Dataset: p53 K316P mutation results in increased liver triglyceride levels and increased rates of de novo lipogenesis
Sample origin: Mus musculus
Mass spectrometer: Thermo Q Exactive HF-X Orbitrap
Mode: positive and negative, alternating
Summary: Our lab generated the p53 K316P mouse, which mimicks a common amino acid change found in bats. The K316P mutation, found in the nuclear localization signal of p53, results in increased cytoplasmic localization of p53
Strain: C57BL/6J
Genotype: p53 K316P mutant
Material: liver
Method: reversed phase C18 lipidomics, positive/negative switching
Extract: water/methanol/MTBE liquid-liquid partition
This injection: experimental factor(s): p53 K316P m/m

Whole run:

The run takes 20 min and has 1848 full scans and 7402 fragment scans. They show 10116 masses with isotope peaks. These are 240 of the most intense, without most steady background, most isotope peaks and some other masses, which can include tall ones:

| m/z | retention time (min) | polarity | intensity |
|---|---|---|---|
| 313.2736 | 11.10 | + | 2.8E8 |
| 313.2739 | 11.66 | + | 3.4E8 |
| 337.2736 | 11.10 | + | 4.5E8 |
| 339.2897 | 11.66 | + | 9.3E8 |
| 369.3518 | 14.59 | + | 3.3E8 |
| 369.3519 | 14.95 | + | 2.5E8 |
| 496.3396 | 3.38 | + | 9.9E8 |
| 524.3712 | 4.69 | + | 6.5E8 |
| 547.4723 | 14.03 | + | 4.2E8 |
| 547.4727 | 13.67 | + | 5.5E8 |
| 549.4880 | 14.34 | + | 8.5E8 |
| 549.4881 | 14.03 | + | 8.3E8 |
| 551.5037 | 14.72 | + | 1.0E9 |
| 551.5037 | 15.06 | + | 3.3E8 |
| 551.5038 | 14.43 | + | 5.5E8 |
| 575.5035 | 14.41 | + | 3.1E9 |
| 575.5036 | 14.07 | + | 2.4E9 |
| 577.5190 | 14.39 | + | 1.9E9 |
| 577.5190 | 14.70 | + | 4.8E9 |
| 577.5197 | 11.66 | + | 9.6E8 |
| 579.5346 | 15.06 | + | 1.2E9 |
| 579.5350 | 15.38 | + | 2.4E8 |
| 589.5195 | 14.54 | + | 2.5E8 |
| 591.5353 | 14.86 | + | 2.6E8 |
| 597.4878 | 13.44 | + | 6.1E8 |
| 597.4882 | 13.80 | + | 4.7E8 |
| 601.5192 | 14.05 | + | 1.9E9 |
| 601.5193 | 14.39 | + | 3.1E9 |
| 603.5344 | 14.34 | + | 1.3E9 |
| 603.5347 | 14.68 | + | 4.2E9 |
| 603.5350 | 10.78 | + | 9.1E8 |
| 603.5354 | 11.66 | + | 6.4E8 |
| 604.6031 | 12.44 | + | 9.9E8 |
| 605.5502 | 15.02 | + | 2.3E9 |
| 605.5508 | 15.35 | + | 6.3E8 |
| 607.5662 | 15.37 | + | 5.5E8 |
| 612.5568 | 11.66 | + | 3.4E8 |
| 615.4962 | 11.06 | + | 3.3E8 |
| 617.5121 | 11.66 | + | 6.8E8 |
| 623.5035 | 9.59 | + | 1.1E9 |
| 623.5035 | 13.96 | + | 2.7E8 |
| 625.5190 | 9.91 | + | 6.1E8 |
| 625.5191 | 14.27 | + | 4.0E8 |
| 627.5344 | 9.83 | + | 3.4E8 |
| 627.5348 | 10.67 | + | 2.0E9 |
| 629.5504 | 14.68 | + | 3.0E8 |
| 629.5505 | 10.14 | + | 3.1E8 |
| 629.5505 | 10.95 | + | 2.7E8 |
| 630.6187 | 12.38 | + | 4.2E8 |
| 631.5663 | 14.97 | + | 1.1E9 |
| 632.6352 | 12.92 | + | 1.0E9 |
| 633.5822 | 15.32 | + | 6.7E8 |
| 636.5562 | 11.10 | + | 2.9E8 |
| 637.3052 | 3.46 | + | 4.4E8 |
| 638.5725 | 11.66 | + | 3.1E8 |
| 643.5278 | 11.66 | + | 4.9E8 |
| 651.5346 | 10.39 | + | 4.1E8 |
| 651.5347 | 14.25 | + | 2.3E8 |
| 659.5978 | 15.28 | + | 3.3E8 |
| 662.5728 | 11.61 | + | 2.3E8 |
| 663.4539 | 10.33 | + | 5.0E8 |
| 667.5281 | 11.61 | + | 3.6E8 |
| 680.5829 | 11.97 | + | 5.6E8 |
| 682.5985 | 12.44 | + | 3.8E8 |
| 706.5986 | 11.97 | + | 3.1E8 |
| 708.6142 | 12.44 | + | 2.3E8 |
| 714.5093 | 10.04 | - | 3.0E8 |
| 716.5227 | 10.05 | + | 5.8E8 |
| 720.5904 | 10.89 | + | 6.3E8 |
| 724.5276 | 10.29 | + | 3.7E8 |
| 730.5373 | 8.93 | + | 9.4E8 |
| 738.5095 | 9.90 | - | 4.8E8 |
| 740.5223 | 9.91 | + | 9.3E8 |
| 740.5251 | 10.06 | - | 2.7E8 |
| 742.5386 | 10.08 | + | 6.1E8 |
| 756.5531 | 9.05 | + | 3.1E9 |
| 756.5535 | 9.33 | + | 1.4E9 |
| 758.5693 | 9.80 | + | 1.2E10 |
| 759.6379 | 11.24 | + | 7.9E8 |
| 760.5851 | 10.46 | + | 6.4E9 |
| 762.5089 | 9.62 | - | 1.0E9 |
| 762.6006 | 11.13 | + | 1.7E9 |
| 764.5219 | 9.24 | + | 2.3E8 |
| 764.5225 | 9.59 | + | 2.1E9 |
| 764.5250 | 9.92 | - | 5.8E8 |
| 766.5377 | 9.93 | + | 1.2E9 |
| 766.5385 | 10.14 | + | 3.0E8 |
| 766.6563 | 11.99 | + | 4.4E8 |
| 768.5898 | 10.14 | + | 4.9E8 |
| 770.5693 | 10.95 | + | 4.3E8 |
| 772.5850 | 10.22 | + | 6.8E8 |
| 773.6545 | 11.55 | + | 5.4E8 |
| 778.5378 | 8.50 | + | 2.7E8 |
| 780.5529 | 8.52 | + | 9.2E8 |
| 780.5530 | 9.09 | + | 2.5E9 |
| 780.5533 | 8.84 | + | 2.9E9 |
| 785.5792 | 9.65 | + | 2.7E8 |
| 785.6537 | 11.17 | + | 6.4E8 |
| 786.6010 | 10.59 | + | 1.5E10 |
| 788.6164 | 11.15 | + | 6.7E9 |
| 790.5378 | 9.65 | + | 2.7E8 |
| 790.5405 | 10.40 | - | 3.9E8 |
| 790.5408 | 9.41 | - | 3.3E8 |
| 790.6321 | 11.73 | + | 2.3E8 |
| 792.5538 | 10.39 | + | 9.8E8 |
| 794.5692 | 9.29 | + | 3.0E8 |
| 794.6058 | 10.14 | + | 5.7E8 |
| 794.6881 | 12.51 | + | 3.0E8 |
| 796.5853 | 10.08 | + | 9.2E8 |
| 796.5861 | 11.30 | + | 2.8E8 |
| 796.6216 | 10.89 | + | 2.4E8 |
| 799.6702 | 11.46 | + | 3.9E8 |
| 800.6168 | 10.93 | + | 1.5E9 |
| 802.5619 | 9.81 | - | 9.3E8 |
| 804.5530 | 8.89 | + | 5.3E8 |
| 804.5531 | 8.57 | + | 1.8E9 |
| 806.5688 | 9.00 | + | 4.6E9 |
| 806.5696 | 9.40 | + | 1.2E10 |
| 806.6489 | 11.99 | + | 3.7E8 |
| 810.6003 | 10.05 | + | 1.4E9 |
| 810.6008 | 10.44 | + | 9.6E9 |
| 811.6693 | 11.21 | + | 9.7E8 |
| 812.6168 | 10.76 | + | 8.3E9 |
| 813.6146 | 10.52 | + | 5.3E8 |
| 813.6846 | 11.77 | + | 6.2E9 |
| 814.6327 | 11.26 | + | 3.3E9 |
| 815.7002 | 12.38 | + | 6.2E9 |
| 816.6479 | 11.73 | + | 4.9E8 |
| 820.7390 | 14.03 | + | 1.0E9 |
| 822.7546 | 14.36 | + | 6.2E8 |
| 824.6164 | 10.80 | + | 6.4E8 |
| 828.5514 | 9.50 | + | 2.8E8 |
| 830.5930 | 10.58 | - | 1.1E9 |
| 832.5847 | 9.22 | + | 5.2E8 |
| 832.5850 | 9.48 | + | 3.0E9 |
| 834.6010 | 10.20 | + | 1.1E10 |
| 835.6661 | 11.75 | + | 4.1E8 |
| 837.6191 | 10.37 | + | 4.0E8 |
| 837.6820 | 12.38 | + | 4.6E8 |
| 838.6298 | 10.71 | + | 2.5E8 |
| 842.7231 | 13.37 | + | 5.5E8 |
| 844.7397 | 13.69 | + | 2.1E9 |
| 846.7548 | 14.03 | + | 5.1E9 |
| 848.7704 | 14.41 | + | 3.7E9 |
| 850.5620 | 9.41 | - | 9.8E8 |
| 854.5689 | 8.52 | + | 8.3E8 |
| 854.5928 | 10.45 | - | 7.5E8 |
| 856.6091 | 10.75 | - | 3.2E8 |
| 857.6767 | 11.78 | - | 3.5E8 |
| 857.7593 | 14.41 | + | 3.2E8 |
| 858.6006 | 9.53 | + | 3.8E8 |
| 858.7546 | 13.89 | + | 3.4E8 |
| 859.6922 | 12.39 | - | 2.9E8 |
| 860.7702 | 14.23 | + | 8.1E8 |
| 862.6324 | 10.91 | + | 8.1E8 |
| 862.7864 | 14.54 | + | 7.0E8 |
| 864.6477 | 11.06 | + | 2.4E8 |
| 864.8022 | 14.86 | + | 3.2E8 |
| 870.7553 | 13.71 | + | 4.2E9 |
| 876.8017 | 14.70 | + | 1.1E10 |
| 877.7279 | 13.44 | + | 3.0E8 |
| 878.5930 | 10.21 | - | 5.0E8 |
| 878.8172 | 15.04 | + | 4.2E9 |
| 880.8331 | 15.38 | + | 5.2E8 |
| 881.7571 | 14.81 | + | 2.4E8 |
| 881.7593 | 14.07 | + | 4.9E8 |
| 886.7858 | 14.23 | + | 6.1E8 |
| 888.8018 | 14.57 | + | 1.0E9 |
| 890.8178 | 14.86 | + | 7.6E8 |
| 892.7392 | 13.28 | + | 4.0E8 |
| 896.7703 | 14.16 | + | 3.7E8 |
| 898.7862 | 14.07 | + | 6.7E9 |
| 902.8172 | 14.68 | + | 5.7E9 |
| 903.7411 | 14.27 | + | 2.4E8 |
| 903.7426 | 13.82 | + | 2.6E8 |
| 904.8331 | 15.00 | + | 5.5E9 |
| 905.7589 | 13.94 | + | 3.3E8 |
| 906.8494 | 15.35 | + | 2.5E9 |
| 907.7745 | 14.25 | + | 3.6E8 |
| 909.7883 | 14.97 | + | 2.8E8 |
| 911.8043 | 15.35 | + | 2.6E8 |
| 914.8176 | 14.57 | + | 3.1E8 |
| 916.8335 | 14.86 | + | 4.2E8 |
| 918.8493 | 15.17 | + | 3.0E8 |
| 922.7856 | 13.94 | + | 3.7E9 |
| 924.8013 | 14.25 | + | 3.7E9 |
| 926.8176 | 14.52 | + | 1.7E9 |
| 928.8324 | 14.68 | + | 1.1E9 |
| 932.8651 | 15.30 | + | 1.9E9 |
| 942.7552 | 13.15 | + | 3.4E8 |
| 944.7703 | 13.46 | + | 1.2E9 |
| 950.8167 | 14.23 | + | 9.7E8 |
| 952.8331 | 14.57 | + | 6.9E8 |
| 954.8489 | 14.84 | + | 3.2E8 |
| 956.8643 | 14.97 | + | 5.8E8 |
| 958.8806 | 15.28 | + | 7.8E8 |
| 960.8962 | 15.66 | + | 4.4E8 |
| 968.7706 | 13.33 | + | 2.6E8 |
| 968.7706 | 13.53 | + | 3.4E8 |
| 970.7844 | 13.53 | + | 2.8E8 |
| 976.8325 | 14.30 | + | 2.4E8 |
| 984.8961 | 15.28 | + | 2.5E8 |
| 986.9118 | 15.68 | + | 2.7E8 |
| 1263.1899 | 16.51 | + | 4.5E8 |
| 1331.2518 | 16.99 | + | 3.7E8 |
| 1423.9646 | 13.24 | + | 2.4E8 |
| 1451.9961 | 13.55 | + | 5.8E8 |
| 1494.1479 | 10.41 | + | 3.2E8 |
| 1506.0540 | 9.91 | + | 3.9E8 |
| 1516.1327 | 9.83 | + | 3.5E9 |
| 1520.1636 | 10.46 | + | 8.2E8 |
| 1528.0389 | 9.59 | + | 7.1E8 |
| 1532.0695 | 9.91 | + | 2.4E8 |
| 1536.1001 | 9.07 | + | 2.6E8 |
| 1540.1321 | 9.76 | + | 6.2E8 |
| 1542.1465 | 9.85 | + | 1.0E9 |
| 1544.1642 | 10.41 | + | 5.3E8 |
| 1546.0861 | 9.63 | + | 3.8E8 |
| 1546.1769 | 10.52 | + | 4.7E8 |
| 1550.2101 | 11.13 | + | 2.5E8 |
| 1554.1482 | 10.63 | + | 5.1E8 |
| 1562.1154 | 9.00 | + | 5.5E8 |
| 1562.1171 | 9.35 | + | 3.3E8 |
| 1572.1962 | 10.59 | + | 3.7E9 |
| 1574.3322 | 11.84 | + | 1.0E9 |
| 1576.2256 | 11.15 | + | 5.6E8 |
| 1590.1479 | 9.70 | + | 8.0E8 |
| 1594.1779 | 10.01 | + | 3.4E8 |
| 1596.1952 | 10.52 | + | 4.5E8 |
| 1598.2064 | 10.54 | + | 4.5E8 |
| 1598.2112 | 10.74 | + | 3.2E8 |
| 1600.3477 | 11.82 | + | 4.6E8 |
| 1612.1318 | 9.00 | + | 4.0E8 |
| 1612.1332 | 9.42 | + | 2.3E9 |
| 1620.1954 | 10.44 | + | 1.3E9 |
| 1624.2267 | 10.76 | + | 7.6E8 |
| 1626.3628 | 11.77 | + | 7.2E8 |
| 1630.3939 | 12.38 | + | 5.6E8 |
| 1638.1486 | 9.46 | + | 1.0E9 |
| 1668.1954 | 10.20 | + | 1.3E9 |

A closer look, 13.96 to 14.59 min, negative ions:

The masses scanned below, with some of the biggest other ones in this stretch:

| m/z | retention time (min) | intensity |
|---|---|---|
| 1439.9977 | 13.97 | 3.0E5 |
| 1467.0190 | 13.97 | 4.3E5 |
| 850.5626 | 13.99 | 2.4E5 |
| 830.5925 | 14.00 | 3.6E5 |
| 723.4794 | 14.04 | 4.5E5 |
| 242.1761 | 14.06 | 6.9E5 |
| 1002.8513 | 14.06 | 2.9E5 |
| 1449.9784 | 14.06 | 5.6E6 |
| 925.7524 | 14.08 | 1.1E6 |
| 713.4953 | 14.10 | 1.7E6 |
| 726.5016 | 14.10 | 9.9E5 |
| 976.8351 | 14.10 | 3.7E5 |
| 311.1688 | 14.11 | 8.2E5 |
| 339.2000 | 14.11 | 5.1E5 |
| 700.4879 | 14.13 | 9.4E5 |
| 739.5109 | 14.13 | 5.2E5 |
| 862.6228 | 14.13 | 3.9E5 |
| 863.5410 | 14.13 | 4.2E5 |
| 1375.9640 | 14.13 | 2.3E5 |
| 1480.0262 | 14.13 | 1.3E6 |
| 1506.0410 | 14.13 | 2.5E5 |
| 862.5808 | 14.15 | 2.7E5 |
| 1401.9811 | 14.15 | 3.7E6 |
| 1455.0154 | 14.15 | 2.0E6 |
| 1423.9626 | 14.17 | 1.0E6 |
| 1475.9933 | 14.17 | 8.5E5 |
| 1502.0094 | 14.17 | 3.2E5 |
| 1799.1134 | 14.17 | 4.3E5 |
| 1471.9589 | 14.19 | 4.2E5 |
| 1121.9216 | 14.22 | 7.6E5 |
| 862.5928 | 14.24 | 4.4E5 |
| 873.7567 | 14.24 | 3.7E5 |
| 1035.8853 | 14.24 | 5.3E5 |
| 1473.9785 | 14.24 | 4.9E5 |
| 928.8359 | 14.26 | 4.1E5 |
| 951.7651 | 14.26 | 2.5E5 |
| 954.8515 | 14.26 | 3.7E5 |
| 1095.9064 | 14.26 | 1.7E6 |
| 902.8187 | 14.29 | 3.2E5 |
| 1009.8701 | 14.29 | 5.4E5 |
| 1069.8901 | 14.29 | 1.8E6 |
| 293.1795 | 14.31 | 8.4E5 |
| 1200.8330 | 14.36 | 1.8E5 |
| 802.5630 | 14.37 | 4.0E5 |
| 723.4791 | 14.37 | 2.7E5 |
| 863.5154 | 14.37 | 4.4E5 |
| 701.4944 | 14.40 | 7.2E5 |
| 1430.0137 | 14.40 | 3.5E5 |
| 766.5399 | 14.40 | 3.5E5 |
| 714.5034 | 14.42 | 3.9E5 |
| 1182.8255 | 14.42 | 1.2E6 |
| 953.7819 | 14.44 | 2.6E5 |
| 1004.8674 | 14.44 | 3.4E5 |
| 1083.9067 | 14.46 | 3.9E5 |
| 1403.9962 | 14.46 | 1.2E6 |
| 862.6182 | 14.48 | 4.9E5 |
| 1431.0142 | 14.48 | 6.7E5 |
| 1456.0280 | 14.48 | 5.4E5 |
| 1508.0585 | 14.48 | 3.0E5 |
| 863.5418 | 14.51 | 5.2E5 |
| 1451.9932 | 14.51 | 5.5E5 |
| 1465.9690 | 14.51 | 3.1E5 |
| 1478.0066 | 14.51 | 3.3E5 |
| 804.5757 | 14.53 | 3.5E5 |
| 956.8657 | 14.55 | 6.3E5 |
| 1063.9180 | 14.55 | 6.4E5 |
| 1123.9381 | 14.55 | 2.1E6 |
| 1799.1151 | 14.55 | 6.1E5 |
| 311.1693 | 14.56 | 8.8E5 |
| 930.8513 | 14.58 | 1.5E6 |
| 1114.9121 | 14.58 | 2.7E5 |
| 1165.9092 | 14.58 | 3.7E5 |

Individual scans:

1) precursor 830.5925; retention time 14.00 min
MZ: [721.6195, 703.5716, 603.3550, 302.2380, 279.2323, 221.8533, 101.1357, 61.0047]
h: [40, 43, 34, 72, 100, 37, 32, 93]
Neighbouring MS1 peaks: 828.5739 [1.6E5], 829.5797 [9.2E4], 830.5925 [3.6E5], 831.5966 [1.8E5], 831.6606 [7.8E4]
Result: Tentative composition C45H85NO10P-.

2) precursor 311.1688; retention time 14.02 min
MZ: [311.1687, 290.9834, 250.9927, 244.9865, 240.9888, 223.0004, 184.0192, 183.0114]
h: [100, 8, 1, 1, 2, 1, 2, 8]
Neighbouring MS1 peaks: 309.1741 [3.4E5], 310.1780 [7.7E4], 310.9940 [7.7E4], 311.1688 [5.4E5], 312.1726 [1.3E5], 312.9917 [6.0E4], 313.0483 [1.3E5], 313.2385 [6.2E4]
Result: Likely formula C17H28O3S ([M-H]-, ion C17H27O3S-).

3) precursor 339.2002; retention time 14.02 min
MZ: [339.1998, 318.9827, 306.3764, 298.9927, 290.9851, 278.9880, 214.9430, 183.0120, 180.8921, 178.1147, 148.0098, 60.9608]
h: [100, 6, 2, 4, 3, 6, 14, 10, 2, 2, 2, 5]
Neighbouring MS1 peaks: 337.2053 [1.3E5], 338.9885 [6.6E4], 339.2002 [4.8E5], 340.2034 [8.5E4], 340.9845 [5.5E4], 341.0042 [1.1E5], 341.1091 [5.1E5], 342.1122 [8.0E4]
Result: Tentative composition C19H31O3S-. This scan alone may not settle the call.

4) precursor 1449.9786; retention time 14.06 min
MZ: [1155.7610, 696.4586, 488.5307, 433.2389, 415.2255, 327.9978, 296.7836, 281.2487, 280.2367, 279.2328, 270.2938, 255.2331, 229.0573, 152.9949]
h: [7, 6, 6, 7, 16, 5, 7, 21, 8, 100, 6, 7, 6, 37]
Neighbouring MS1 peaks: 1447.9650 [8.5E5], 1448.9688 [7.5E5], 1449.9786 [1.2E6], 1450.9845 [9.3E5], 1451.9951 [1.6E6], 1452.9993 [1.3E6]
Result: Tentative composition C81H143O17P2-. This scan alone may not settle the call.

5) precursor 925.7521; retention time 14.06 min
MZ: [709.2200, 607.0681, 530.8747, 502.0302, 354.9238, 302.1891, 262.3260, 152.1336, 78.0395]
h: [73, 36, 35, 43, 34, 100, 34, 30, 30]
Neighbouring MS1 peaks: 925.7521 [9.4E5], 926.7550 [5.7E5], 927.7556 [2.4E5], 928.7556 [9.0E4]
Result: Tentative composition C58H101O8-. Some main peaks are unassigned, so the spectrum may be mixed.

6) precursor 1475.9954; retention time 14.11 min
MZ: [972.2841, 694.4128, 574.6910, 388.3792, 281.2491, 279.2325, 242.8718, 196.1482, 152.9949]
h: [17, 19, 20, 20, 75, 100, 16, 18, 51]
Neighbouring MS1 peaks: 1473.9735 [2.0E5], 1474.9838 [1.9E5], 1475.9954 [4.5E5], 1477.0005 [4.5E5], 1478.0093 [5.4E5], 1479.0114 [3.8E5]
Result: Tentative composition C83H145O17P2-.

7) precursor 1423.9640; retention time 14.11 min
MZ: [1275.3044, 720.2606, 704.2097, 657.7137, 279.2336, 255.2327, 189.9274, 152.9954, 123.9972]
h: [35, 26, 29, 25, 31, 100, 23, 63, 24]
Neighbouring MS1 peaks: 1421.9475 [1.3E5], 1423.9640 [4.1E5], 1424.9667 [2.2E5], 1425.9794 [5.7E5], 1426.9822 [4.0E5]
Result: Tentative composition C79H141O17P2-.

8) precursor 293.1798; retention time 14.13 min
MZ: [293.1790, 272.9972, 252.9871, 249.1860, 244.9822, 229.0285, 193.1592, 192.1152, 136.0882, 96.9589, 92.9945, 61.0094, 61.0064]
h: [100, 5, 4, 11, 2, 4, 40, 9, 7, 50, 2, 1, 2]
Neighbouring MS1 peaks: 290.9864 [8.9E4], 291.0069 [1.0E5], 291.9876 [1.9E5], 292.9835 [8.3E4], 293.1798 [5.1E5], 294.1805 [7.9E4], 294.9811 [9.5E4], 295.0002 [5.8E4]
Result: Likely formula C14H30O4S ([M-H]-, ion C14H29O4S-).

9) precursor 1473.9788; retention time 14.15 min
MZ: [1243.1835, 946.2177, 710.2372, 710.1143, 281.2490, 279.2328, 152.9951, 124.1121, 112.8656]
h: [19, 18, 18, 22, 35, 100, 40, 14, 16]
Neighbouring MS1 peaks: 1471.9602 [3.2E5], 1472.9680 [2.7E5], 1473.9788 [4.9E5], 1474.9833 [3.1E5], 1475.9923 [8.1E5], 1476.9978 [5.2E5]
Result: Tentative composition C81H144NaO17P2-. This ion alone may not settle the call.

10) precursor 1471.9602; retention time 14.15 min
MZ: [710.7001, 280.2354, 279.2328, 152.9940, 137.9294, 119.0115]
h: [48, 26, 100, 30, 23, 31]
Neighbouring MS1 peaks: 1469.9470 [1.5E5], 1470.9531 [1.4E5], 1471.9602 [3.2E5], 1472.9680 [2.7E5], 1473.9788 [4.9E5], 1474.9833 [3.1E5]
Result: Likely formula C81H144O17P2 ([M+Na-2H]-, ion C81H142NaO17P2-). Likely class: Glycerophospholipids. This ion alone may not settle the call.
Peak assignments:
279.2328: C16H32NaO2-
152.9940: CH7NaO5P-
119.0115: C5H4NaO2-

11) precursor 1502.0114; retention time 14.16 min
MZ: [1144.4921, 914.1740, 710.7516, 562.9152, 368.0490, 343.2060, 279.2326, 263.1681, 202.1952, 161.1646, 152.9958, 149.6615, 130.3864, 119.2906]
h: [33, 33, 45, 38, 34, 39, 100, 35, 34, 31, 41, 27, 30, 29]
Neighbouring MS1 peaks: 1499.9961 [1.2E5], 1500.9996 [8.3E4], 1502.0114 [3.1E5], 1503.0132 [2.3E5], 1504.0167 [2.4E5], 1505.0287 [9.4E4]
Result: Tentative composition C83H148NaO17P2-. This ion alone may not settle the call.
Peak assignments:
279.2326: C16H32NaO2-

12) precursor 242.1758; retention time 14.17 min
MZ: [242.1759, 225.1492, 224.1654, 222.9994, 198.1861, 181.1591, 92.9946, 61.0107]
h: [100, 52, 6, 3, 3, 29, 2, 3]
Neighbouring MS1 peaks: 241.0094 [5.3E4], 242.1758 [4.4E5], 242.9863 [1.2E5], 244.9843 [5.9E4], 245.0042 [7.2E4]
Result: Tentative composition C13H24NO3-. The call may need more than this one scan.

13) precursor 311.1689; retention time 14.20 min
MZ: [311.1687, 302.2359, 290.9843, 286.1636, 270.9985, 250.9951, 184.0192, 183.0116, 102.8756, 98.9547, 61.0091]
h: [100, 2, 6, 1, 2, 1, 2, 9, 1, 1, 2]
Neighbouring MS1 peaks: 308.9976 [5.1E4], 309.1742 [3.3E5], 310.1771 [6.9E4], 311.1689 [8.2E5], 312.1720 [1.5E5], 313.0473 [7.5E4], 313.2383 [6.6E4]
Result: Composition C17H27O3S-; not identified further.

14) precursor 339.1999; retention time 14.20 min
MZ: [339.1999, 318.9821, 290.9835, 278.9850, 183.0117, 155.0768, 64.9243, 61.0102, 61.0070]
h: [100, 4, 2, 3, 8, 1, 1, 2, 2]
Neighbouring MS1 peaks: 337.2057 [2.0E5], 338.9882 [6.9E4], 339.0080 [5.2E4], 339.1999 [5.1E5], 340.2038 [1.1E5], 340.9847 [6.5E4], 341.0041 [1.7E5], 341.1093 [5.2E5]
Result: Likely formula C19H32O3S ([M-H]-, ion C19H31O3S-).

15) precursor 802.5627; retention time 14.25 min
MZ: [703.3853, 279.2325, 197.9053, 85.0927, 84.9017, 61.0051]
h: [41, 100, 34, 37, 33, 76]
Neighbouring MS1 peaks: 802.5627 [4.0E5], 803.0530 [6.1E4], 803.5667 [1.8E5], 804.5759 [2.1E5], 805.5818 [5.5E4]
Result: Tentative composition C43H81NO10P-. Some main peaks are unassigned, so the spectrum may be mixed.

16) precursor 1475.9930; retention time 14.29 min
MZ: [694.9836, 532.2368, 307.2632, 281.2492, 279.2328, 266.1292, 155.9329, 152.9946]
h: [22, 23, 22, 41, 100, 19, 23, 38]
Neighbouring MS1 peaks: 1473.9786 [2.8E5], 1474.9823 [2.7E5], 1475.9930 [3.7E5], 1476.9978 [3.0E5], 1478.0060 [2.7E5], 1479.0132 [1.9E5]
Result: Tentative composition C83H145O17P2-. This scan alone may not settle the call.

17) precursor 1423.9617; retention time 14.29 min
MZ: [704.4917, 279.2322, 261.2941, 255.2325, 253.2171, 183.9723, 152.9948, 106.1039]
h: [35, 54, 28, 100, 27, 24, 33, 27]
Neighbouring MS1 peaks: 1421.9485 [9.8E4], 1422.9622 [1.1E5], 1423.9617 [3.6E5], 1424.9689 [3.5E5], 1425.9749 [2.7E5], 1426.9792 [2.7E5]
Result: Tentative composition C79H141O17P2-. This scan alone may not settle the call.

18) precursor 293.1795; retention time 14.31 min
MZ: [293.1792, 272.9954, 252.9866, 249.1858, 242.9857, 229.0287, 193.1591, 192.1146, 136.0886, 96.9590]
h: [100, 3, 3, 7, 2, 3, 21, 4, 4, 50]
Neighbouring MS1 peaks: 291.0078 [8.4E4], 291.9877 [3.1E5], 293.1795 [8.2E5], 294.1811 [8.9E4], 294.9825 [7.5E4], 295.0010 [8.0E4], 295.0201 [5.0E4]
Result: Likely formula C14H30O4S ([M-H]-, ion C14H29O4S-).

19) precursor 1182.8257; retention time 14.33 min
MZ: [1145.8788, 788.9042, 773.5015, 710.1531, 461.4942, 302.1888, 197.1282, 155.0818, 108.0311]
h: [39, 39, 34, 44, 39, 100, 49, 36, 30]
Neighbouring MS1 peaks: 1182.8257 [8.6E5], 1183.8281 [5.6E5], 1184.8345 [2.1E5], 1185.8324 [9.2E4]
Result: Tentative composition C62H108N11O11-. This ion alone may not settle the call.
Peak assignments:
302.1888: C17H24N3O2-
155.0818: C5H9N5O-•

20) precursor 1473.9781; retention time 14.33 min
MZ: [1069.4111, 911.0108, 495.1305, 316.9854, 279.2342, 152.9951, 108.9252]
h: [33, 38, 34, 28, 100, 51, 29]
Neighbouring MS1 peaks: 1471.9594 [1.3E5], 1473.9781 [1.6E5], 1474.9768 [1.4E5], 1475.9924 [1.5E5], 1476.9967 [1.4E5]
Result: Tentative composition C81H144NaO17P2-. This ion alone may not settle the call.

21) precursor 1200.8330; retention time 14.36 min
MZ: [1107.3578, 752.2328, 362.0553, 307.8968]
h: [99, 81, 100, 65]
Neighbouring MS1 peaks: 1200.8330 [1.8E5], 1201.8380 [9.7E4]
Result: Tentatively CC=CCC(C)C(O)C1C(=O)NC(CC)C(=O)N(C)CC(=O)N(C)C(C(C)CC)C(=O)NC(C(C)C)C(=O)N(C)C(CC(C)C)C(=O)NC(C)C(=O)NC(C)C(=O)N(C)C(CC(C)C)C(=O)N(C)C(CC(C)C)C(=O)N(C)C(C(C)C)C(=O)N1C or a related isomer (C62H111N11O12, [M-H]-). Some main peaks are unassigned, so the spectrum may be mixed.

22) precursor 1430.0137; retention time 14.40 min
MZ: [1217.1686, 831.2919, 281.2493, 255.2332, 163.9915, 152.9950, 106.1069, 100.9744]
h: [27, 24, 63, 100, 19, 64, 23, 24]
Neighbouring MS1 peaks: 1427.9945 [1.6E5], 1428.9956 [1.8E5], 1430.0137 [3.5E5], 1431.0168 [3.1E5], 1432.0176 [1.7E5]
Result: Tentative composition C79H147O17P2-. This scan alone may not settle the call.

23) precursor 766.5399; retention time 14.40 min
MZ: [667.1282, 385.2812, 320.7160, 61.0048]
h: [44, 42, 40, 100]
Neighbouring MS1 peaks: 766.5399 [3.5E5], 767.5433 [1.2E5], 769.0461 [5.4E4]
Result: Tentative composition C43H77NO8P-. This scan alone may not settle the call. Some main peaks are unassigned, so the spectrum may be mixed.

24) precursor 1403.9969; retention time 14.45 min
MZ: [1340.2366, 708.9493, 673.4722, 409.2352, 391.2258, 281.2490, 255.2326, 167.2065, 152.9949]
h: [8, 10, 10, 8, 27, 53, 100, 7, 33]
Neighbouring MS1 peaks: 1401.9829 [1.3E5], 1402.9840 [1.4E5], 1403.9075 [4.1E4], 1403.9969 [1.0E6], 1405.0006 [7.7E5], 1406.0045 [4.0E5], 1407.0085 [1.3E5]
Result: Tentative composition C77H145O17P2-. This scan alone may not settle the call.

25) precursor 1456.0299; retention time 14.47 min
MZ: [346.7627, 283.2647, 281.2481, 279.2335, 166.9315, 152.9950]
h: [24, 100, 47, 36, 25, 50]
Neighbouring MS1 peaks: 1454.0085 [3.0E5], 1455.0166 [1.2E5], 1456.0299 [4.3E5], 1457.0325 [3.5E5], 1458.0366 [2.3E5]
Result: Likely the lipid CL 72:4 (C81H150O17P2, [M-H]-).
Peak assignments:
283.2647: C18H35O2-
279.2335: C18H31O2-
166.9315: C2HO5P2-

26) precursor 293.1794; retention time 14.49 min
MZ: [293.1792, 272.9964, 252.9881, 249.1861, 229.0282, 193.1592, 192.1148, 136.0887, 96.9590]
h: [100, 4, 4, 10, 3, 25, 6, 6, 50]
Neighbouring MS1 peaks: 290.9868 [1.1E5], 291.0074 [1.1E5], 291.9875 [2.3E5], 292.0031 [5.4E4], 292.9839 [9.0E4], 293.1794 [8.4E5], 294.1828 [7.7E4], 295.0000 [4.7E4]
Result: Likely formula C14H30O4S ([M-H]-, ion C14H29O4S-).

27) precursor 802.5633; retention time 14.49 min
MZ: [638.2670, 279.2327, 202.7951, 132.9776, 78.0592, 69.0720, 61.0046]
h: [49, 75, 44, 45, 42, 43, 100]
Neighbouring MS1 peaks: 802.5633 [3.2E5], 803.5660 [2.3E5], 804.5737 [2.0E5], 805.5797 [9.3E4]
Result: Composition C43H81NO10P-; not identified further. This scan alone may not settle the call.

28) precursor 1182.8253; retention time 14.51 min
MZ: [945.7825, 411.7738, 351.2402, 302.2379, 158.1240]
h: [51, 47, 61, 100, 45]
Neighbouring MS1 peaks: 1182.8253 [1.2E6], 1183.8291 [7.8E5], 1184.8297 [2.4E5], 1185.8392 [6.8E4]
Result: Tentative composition C62H108N11O11-. This ion alone may not settle the call.
Peak assignments:
302.2379: C19H30N2O-•

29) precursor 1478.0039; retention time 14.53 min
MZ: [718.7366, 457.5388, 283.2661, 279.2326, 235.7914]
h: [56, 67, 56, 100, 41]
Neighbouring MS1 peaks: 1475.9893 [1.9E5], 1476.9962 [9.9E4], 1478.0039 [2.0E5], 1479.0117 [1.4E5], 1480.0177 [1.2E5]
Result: Appears at about the same time as scan 25, and the two masses fit one molecule, C81H150O17P2, as [M-H]- there and [M+Na-2H]- here. That would make the ion C81H148NaO17P2-.

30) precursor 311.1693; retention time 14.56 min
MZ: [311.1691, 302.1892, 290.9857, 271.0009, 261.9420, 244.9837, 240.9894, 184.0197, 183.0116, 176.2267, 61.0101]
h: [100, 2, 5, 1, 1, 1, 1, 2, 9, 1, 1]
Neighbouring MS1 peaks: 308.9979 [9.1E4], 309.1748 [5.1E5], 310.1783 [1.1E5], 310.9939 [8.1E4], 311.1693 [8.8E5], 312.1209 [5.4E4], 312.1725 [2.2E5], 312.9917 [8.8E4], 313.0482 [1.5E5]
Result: Likely formula C17H28O3S ([M-H]-, ion C17H27O3S-).

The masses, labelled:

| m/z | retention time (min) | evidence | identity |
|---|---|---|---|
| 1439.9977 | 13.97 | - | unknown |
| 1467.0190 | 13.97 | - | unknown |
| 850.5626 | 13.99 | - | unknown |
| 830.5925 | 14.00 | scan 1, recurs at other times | tentatively C45H85NO10P- (perhaps background, or a peak's tail) |
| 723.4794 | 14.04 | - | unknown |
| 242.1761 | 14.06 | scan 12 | tentatively C13H24NO3- |
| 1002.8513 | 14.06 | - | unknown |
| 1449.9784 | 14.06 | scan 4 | tentatively C81H143O17P2- |
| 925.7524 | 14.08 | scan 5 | tentatively C58H101O8- (the spectrum may be mixed) |
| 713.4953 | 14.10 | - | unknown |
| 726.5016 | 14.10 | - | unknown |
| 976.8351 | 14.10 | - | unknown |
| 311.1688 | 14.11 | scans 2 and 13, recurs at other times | probably C17H28O3S [M-H]- (perhaps background, or a peak's tail) |
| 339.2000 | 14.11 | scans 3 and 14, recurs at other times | probably C19H32O3S [M-H]- (perhaps background, or a peak's tail) |
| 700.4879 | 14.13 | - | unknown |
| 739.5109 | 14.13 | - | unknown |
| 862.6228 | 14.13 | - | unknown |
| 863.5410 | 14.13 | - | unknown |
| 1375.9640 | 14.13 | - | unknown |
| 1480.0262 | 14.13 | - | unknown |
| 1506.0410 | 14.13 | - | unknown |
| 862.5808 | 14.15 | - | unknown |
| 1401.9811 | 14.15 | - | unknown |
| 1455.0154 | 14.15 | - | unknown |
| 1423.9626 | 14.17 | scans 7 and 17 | tentatively C79H141O17P2- |
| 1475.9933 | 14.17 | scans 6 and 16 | tentatively C83H145O17P2- |
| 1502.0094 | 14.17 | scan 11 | tentatively C83H148NaO17P2- |
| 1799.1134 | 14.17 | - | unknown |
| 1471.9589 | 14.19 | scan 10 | probably C81H144O17P2 [M+Na-2H]- |
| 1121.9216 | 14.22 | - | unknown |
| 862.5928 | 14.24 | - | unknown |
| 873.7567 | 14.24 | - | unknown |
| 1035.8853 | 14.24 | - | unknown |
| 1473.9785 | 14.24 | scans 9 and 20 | tentatively C81H144NaO17P2- |
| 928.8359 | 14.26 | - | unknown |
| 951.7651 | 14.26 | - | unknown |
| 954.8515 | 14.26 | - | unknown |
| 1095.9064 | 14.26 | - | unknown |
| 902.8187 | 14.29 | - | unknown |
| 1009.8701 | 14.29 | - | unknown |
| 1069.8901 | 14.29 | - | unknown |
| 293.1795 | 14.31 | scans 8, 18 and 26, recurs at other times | probably C14H30O4S [M-H]- (perhaps background, or a peak's tail) |
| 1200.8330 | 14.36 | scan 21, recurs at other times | tentatively CC=CCC(C)C(O)C1C(=O)NC(CC)C(=O)N(C)CC(=O)N(C)C(C(C)CC)C(=O)NC(C(C)C)C(=O)N(C)C(CC(C)C)C(=O)NC(C)C(=O)NC(C)C(=O)N(C)C(CC(C)C)C(=O)N(C)C(CC(C)C)C(=O)N(C)C(C(C)C)C(=O)N1C or an isomer, C62H111N11O12 [M-H]- (the spectrum may be mixed) (perhaps background, or a peak's tail) |
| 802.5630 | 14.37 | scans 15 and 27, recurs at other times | tentatively C43H81NO10P- (the spectrum may be mixed) (perhaps background, or a peak's tail) |
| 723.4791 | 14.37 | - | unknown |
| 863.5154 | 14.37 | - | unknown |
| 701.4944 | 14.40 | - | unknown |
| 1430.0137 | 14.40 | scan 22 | tentatively C79H147O17P2- |
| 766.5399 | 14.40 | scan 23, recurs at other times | tentatively C43H77NO8P- (the spectrum may be mixed) (perhaps background, or a peak's tail) |
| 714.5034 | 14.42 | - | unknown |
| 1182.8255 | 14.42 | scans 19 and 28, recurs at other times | tentatively C62H108N11O11- (perhaps background, or a peak's tail) |
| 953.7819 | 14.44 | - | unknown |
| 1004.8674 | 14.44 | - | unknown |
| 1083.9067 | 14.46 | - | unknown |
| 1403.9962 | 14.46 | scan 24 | tentatively C77H145O17P2- |
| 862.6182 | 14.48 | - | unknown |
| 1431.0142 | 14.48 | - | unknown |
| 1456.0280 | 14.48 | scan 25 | likely CL 72:4, C81H150O17P2 [M-H]- |
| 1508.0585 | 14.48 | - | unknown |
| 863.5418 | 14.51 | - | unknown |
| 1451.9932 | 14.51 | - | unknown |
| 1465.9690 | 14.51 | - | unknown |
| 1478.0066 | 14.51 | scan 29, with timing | probably [M+Na-2H]- of the molecule that gives 1456.0280 (likely CL 72:4) |
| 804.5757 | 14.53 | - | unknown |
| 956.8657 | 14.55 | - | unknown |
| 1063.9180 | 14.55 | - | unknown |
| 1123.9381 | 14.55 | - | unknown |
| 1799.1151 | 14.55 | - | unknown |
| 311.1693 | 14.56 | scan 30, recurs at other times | probably C17H28O3S [M-H]- (perhaps background, or a peak's tail) |
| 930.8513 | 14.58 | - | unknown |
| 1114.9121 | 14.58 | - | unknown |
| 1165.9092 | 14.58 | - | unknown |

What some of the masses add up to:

- At 14.48 min, 2 masses probably come from one molecule, likely CL 72:4 (C81H150O17P2): 1456.0280 [M-H]- and 1478.0066 [M+Na-2H]-.